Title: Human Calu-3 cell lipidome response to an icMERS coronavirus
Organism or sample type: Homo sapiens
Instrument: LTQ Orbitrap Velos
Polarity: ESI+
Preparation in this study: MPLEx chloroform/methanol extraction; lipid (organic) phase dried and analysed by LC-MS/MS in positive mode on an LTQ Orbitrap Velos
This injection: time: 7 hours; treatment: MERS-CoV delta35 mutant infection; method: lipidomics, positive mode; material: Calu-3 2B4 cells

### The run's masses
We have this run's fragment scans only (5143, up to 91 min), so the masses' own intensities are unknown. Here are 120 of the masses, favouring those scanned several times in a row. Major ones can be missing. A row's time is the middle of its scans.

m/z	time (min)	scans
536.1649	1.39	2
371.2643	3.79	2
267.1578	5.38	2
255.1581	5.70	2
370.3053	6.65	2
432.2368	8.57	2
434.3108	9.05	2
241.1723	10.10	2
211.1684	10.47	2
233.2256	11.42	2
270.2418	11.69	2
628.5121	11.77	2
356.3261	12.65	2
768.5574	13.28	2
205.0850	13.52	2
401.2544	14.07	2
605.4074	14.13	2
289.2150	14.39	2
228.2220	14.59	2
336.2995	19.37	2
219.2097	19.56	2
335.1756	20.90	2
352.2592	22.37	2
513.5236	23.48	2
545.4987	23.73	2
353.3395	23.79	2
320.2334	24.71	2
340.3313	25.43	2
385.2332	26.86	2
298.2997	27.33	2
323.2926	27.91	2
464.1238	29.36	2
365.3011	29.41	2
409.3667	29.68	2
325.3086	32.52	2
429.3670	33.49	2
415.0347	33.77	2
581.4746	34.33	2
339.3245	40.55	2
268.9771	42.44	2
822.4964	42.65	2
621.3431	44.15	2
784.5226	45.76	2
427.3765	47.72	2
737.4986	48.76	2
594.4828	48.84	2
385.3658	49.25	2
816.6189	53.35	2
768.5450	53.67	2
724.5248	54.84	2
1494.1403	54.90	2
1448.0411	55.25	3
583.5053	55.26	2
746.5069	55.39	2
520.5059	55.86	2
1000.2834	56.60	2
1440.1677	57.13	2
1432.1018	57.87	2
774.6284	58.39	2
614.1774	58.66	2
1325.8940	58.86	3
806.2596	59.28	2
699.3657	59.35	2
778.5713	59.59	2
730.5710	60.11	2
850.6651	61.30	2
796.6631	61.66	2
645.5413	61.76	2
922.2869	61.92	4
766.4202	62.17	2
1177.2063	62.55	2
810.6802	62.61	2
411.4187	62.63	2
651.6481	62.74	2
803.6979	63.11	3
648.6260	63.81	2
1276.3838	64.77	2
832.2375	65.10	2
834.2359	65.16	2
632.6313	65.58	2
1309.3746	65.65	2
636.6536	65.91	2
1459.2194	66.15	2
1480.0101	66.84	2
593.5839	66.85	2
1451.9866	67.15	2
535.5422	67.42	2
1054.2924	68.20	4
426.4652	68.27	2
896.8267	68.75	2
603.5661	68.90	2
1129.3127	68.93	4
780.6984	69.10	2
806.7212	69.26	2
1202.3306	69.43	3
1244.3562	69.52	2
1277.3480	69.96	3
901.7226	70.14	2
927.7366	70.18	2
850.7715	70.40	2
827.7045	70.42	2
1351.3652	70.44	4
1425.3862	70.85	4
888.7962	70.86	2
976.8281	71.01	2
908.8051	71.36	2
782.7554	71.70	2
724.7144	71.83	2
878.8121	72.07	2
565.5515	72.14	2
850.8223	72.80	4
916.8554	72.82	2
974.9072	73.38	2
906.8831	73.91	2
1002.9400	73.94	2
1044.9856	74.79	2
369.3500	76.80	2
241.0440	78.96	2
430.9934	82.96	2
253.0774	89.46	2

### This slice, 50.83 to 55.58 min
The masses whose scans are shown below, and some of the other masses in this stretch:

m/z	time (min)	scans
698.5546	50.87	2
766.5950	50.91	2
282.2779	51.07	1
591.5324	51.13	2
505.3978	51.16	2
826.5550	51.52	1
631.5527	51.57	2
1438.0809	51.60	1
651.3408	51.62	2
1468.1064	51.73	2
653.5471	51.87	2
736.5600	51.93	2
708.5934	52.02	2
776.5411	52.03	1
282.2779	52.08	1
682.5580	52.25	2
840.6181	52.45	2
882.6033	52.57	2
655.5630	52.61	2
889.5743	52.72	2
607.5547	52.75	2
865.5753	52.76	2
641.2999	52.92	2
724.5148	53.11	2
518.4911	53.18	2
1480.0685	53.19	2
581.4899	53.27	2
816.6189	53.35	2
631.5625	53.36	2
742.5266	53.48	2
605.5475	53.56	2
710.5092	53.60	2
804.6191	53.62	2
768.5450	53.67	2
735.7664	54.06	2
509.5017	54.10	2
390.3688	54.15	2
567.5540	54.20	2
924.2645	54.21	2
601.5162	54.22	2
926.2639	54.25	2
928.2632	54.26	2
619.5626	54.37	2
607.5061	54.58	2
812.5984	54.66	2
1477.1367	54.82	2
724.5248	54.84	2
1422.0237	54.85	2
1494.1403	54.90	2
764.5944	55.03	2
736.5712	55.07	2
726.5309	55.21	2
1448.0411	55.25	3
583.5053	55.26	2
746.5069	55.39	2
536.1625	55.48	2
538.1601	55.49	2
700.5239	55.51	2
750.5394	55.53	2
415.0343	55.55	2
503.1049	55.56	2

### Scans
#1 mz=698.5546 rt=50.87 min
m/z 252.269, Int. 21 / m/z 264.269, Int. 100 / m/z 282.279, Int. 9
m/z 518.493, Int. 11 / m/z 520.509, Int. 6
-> Lipid: HexCer 18:1;O2/16:1 (C40H75NO8, [M+H]+). Double-bond positions are not determined.
Annotated peaks: 252.269 = C17H34N+ | 264.269 = C18H34N+ | 282.279 = C18H36NO+ | 518.493 = C34H64NO2+ | 520.509 = C34H66NO2+

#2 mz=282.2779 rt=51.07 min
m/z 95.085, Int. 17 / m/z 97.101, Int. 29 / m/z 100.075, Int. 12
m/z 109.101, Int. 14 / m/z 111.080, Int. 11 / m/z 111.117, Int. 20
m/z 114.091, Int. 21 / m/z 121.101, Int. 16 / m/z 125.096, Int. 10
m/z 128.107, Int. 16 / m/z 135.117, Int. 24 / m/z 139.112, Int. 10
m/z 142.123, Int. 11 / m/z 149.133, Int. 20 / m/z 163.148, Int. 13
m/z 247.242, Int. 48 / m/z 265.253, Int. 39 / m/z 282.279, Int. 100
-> FA 18:1 amide, C18H35NO, [M+H]+ (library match). Compound class: fatty acid amide.
Annotated peaks: 95.085 = C7H11+ | 97.101 = C7H13+ | 100.075 = C5H10NO+ | 109.101 = C8H13+ | 111.080 = C7H11O+ | 111.117 = C8H15+ | 114.091 = C6H12NO+ | 121.101 = C9H13+ | 125.096 = C8H13O+ | 128.107 = C7H14NO+ | 135.117 = C10H15+ | 139.112 = C9H15O+ | 142.123 = C8H16NO+ | 149.133 = C11H17+ | 247.242 = C18H31+ (loss of H2O + NH3) | 265.253 = C18H33O+ (loss of NH3) | 282.279 = C18H36NO+ (precursor)

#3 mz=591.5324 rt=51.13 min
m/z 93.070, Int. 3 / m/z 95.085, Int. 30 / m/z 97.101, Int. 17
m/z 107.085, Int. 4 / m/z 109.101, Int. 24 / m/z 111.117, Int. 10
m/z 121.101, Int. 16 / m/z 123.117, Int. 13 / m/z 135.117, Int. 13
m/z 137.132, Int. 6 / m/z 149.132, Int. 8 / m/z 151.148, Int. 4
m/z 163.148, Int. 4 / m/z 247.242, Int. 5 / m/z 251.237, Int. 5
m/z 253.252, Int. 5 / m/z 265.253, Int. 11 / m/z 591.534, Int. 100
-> The ion is C38H71O4+. Estimated probability 1.00. Class: Glycerolipids.
Annotated peaks: 93.070 = C7H9+ | 95.085 = C7H11+ | 97.101 = C7H13+ | 107.085 = C8H11+ | 109.101 = C8H13+ | 111.117 = C8H15+ | 121.101 = C9H13+ | 123.117 = C9H15+ | 135.117 = C10H15+ | 137.132 = C10H17+ | 149.132 = C11H17+ | 151.148 = C11H19+ | 163.148 = C12H19+ | 247.242 = C18H31+ | 251.237 = C17H31O+ | 253.252 = C17H33O+ | 265.253 = C18H33O+ | 591.534 = C38H71O4+ (precursor)

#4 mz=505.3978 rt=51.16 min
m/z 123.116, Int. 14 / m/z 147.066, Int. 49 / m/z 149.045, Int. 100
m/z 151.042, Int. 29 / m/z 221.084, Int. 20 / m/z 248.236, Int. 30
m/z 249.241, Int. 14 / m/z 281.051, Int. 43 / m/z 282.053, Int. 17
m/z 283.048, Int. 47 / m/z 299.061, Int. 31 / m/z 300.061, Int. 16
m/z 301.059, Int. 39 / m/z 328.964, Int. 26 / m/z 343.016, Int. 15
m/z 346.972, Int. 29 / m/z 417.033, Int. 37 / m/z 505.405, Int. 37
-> Fragments with one fitting formula: 123.116 C9H15+.

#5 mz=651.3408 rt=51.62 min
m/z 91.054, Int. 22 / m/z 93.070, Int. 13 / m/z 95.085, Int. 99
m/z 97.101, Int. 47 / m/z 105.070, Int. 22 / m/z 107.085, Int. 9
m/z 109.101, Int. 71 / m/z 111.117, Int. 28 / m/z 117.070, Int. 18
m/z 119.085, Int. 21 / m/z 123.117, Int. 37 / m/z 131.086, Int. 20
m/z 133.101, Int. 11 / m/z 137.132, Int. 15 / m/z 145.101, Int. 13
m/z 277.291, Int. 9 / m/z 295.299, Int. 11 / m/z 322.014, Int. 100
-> Fragments with one fitting formula: 145.101 C11H13+, 137.132 C10H17+, 133.101 C10H13+, 131.086 C10H11+, 123.117 C9H15+, 119.085 C9H11+, 117.070 C9H9+, 111.117 C8H15+, 109.101 C8H13+, 107.085 C8H11+, 105.070 C8H9+, 97.101 C7H13+, 95.085 C7H11+, 93.070 C7H9+, 91.054 C7H7+. Commonly read as 91.054 (benzyl or tropylium), though other structures fit.

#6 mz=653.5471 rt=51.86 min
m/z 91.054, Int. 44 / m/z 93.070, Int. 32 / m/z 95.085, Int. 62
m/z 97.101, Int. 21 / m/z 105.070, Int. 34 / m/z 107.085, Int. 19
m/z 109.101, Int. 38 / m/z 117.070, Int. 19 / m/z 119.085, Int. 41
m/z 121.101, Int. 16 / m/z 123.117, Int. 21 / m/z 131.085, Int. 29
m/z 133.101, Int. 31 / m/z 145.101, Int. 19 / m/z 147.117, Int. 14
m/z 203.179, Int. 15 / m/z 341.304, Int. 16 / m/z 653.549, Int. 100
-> The ion is C43H73O4+. Estimated probability 0.98. Class: Glycerolipids.
Annotated peaks: 91.054 = C7H7+ | 93.070 = C7H9+ | 95.085 = C7H11+ | 97.101 = C7H13+ | 105.070 = C8H9+ | 107.085 = C8H11+ | 109.101 = C8H13+ | 117.070 = C9H9+ | 119.085 = C9H11+ | 121.101 = C9H13+ | 123.117 = C9H15+ | 131.085 = C10H11+ | 133.101 = C10H13+ | 145.101 = C11H13+ | 147.117 = C11H15+ | 203.179 = C15H23+ | 341.304 = C21H41O3+ | 653.549 = C43H73O4+ (precursor)

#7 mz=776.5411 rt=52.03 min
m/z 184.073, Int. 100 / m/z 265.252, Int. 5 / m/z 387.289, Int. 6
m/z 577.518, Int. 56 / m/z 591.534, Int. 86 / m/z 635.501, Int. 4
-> Lipid: PS 35:1 (C41H78NO10P, [M+H]+).
Annotated peaks: 265.252 = C18H33O+ | 387.289 = C25H39O3+ | 577.518 = C37H69O4+ | 591.534 = C38H71O4+ | 635.501 = C35H72O7P+

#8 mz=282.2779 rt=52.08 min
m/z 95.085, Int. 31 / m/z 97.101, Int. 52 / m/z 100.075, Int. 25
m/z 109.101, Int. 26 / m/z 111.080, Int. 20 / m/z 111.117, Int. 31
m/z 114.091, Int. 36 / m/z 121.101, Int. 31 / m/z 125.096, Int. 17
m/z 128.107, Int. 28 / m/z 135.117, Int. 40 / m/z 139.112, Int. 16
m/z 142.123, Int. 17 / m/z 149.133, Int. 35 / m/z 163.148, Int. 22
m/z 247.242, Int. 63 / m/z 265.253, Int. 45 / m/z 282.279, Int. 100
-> [M+H]+ of FA 18:1 amide, C18H35NO; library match, given at the level the spectrum supports. Class: fatty acid amide.
Annotated peaks: 95.085 = C7H11+ | 97.101 = C7H13+ | 100.075 = C5H10NO+ | 109.101 = C8H13+ | 111.080 = C7H11O+ | 111.117 = C8H15+ | 114.091 = C6H12NO+ | 121.101 = C9H13+ | 125.096 = C8H13O+ | 128.107 = C7H14NO+ | 135.117 = C10H15+ | 139.112 = C9H15O+ | 142.123 = C8H16NO+ | 149.133 = C11H17+ | 247.242 = C18H31+ (loss of H2O + NH3) | 265.253 = C18H33O+ (loss of NH3) | 282.279 = C18H36NO+ (precursor)

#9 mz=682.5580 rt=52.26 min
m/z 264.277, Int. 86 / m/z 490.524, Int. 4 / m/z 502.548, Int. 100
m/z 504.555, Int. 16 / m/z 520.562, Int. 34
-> Best ion formula, uncertain: C40H76NO7+. A better scan would help confirm this.

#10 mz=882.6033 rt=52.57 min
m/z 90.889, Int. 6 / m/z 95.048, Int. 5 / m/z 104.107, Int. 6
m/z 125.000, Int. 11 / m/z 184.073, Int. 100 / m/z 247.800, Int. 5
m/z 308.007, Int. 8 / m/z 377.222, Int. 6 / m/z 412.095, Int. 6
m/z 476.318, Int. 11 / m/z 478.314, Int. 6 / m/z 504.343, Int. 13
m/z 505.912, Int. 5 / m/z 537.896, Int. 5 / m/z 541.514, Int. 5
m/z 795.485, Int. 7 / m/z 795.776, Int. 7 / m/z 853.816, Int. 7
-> Best ion formula, uncertain: C45H89NO13P+. Another ion of the same compound would help confirm this. Estimated probability 0.59.
Annotated peaks: 125.000 = C2H6O4P+ | 184.073 = C5H15NO4P+ | 377.222 = C22H34O3P+ | 504.343 = C26H51NO6P+

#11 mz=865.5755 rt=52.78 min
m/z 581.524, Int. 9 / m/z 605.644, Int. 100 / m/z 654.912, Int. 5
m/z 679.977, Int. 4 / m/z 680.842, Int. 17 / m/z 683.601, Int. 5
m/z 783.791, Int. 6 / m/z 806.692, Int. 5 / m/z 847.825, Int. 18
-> Best ion formula, uncertain: C45H86O13P+. Another ion of the same compound would help confirm this. Some main peaks are unassigned, so the spectrum may be mixed.

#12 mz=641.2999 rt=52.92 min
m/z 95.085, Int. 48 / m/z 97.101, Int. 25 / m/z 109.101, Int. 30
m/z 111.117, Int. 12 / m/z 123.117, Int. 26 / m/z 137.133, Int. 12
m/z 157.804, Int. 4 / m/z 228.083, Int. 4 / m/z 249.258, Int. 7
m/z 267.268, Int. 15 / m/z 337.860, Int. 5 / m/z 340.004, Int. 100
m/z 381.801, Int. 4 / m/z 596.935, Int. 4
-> Fragments with one fitting formula: 137.133 C10H17+, 123.117 C9H15+, 111.117 C8H15+, 109.101 C8H13+, 97.101 C7H13+, 95.085 C7H11+.

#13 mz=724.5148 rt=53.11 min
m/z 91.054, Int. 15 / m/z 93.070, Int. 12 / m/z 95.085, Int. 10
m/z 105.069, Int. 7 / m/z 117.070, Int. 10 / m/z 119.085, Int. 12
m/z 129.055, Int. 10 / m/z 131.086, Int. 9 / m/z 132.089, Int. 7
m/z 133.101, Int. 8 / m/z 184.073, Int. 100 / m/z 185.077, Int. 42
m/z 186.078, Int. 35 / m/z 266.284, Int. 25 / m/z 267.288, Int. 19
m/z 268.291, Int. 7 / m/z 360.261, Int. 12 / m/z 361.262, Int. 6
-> Best ion formula, uncertain: C41H73NO7P+. The selected precursor is its M+2 isotope peak. Estimated probability 0.74.

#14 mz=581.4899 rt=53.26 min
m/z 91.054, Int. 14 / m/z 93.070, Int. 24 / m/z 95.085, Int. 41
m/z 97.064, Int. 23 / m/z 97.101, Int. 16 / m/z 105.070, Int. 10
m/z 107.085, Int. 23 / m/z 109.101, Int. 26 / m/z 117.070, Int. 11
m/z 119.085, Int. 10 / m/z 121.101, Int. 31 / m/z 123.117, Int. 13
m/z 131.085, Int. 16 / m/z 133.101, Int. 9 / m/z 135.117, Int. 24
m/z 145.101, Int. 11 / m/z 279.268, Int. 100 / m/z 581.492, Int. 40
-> Best ion formula, uncertain: C39H65O3+.
Annotated peaks: 91.054 = C7H7+ | 93.070 = C7H9+ | 95.085 = C7H11+ | 97.064 = C6H9O+ | 97.101 = C7H13+ | 105.070 = C8H9+ | 107.085 = C8H11+ | 109.101 = C8H13+ | 117.070 = C9H9+ | 119.085 = C9H11+ | 121.101 = C9H13+ | 123.117 = C9H15+ | 131.085 = C10H11+ | 133.101 = C10H13+ | 135.117 = C10H15+ | 145.101 = C11H13+ | 279.268 = C19H35O+ | 581.492 = C39H65O3+ (precursor)

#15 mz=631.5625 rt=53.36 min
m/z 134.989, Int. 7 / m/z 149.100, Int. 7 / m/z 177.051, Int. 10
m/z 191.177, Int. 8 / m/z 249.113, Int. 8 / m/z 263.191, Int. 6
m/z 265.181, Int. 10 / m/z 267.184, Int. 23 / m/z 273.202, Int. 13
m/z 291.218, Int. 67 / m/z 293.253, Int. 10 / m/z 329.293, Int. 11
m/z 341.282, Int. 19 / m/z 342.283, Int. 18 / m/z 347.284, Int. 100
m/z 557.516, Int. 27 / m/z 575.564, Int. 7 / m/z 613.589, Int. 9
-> The ion is C41H75O4+. A better scan would help confirm this. Some main peaks are unassigned, so the spectrum may be mixed.

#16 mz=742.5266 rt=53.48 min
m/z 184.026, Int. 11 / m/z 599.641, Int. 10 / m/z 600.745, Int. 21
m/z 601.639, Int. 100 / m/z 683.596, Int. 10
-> Best ion formula, uncertain: C41H75NO8P+. The selected precursor is its M+2 isotope peak.

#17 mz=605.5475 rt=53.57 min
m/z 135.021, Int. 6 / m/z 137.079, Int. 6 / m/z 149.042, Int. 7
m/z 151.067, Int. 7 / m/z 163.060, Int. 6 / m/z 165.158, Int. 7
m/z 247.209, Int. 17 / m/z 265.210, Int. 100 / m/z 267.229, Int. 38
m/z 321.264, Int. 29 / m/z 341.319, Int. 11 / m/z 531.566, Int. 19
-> Best ion formula, uncertain: C39H73O4+. A better scan would help confirm this.

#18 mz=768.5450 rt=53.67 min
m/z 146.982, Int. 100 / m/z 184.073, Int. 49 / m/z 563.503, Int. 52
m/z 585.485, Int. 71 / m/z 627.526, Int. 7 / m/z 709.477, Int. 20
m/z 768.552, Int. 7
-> Best ion formula, uncertain: C41H80NNaO8P+. Estimated probability 0.74. Class: Glycerophospholipids.
Annotated peaks: 146.982 = C2H5NaO4P+ | 563.503 = C36H67O4+ | 709.477 = C38H71NaO8P+ (loss of C3H9N) | 768.552 = C41H80NNaO8P+ (precursor)

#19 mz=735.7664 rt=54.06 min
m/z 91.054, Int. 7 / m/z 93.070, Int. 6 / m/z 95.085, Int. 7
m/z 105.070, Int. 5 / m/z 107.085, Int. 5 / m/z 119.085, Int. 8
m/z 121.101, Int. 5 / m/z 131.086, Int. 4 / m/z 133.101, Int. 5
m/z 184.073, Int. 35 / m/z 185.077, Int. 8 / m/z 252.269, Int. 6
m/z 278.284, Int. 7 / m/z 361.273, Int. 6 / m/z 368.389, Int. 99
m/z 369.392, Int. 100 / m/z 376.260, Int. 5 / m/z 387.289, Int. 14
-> Possibly a dimer of the ion at 368.389. Fragments with one fitting formula: 133.101 C10H13+, 119.085 C9H11+, 107.085 C8H11+, 95.085 C7H11+, 93.070 C7H9+, 91.054 C7H7+.

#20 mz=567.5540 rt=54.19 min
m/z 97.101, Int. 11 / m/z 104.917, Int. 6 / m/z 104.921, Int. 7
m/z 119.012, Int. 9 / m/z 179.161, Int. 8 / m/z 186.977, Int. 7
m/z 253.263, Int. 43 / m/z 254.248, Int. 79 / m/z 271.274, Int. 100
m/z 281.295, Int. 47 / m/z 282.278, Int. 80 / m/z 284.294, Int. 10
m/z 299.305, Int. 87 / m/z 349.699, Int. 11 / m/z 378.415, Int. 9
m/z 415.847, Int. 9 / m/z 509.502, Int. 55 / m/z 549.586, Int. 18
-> Reads as inorganic or metal-containing ion. A better scan would help confirm this. Estimated probability 0.78.

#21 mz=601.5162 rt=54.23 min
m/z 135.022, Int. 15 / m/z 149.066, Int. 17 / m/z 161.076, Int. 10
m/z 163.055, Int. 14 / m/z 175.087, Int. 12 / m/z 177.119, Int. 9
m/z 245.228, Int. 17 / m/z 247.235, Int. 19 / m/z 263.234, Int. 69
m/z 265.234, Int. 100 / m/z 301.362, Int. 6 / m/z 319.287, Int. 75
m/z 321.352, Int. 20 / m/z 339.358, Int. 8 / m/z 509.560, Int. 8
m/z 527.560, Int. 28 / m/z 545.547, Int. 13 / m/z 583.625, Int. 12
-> Best ion formula, uncertain: C39H69O4+. Some main peaks are unassigned, so the spectrum may be mixed.

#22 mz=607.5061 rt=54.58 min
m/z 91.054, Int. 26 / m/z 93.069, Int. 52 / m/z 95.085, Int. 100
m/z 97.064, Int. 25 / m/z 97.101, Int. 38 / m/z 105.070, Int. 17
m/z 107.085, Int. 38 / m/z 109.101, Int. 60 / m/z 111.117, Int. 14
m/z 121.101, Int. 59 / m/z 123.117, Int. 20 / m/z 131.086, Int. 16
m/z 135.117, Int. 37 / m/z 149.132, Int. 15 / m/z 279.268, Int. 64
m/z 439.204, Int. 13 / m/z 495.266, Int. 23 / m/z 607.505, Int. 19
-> Best ion formula, uncertain: C41H67O3+.
Annotated peaks: 91.054 = C7H7+ | 93.069 = C7H9+ | 95.085 = C7H11+ | 97.064 = C6H9O+ | 97.101 = C7H13+ | 105.070 = C8H9+ | 107.085 = C8H11+ | 109.101 = C8H13+ | 111.117 = C8H15+ | 121.101 = C9H13+ | 123.117 = C9H15+ | 131.086 = C10H11+ | 135.117 = C10H15+ | 149.132 = C11H17+ | 279.268 = C19H35O+ | 607.505 = C41H67O3+ (precursor)

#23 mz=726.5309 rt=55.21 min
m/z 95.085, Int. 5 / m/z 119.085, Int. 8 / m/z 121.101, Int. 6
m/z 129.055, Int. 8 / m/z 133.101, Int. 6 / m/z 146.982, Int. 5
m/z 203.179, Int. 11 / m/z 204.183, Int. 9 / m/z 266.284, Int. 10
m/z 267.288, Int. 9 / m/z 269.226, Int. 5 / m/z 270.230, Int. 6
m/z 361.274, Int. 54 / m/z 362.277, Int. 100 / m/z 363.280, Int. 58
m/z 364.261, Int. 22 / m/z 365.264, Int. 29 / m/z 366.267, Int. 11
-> Best ion formula, uncertain: C41H75NO7P+. The selected precursor is its M+2 isotope peak. Estimated probability 0.54.

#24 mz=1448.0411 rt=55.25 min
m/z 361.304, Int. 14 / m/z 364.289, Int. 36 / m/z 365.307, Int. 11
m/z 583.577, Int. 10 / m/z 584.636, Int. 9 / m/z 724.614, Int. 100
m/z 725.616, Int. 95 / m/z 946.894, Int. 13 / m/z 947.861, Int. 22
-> The ion is C82H149N2O14P2+. Another ion of the same compound would help confirm this. Some main peaks are unassigned, so the spectrum may be mixed.

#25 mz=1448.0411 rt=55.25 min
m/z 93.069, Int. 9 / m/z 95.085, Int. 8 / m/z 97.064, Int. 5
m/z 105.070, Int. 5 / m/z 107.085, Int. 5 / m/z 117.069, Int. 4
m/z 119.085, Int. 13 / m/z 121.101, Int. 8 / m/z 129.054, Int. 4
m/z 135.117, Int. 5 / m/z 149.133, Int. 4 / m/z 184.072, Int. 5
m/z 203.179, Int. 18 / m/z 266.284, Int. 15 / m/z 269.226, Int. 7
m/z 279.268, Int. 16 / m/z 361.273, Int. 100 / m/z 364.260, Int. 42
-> A weak lead: PE O-36:5, C41H74NO7P, [2M+H]+. Another ion of the same compound would help confirm this. Estimated probability 0.51.
Annotated peaks: 93.069 = C7H9+ | 95.085 = C7H11+ | 97.064 = C6H9O+ | 105.070 = C8H9+ | 107.085 = C8H11+ | 117.069 = C9H9+ | 119.085 = C9H11+ | 121.101 = C9H13+ | 129.054 = C6H9O3+ | 135.117 = C10H15+ | 149.133 = C11H17+ | 203.179 = C15H23+ | 266.284 = C18H36N+ | 279.268 = C19H35O+ | 361.273 = C23H37O3+ | 364.260 = C18H39NO4P+

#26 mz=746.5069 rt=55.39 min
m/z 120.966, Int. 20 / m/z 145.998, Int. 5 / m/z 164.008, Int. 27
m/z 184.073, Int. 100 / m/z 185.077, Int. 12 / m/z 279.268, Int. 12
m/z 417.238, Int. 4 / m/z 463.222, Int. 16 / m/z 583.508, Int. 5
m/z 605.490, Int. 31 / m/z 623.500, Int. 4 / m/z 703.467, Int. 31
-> Best ion formula, uncertain: C41H74NNaO7P+. Estimated probability 0.72. Class: Glycerophospholipids.
Annotated peaks: 145.998 = C2H6NNaO3P+ | 164.008 = C2H8NNaO4P+ | 279.268 = C19H35O+ | 417.238 = C19H39NaO6P+ | 463.222 = C23H37NaO6P+ | 605.490 = C39H66NaO3+ | 703.467 = C39H69NaO7P+ (loss of C2H5N)

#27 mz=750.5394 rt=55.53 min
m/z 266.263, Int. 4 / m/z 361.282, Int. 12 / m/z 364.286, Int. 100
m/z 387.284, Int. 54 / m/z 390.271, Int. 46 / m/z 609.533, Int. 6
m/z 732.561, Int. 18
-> Best ion formula, uncertain: C43H77NO7P+.

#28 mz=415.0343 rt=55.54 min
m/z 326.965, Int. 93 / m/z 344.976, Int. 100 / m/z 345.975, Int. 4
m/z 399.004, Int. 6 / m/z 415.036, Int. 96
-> Reads as inorganic or metal-containing ion. Estimated probability 0.80.

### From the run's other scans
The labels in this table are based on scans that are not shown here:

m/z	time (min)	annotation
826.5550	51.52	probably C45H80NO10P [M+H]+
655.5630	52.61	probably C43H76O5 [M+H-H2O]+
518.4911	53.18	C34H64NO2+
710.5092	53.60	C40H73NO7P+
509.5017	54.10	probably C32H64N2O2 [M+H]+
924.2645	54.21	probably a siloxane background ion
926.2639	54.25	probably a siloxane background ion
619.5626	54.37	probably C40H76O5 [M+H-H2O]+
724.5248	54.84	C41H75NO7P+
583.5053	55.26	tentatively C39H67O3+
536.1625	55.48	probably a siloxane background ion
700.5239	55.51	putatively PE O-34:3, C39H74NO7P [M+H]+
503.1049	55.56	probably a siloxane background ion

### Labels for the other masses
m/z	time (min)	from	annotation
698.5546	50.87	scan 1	HexCer 18:1;O2/16:1, C40H75NO8 [M+H]+
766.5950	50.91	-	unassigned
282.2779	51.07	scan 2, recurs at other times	putatively FA 18:1 amide, C18H35NO [M+H]+, usually a lab contaminant (perhaps background, or a peak's tail)
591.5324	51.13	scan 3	C38H71O4+
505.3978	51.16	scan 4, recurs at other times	unassigned (perhaps background, or a peak's tail)
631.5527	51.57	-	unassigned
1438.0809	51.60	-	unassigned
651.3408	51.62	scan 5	unassigned
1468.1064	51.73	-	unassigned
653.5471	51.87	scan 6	C43H73O4+
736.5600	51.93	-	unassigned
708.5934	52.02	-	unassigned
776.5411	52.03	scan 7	PS 35:1, C41H78NO10P [M+H]+
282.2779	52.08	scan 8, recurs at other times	putatively FA 18:1 amide, C18H35NO [M+H]+, usually a lab contaminant (perhaps background, or a peak's tail)
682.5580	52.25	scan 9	tentatively C40H76NO7+
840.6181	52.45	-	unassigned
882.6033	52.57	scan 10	tentatively C45H89NO13P+
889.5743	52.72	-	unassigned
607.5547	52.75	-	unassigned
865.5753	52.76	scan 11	tentatively C45H86O13P+ (the spectrum may be mixed)
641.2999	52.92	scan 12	unassigned
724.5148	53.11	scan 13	perhaps an isotope peak of C41H73NO7P+
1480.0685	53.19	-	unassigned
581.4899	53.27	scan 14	tentatively C39H65O3+
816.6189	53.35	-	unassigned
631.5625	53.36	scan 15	probably C41H75O4+ (the spectrum may be mixed)
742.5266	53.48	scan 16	perhaps an isotope peak of C41H75NO8P+
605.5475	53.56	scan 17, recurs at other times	tentatively C39H73O4+ (perhaps background, or a peak's tail)
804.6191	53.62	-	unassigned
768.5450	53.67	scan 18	tentatively C41H80NNaO8P+
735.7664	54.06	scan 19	unassigned
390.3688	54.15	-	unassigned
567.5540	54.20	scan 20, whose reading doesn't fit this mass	unassigned
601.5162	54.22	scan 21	tentatively C39H69O4+ (the spectrum may be mixed)
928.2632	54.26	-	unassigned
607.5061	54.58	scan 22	tentatively C41H67O3+
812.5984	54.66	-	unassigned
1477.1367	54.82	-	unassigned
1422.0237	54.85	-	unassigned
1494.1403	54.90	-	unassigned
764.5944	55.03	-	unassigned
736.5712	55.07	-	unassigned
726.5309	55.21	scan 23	perhaps an isotope peak of C41H75NO7P+
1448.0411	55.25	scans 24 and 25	tentatively PE O-36:5, C41H74NO7P [2M+H]+
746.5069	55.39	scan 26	tentatively C41H74NNaO7P+
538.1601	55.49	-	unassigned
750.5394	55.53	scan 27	tentatively C43H77NO7P+
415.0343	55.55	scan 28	probably an inorganic or metal-containing ion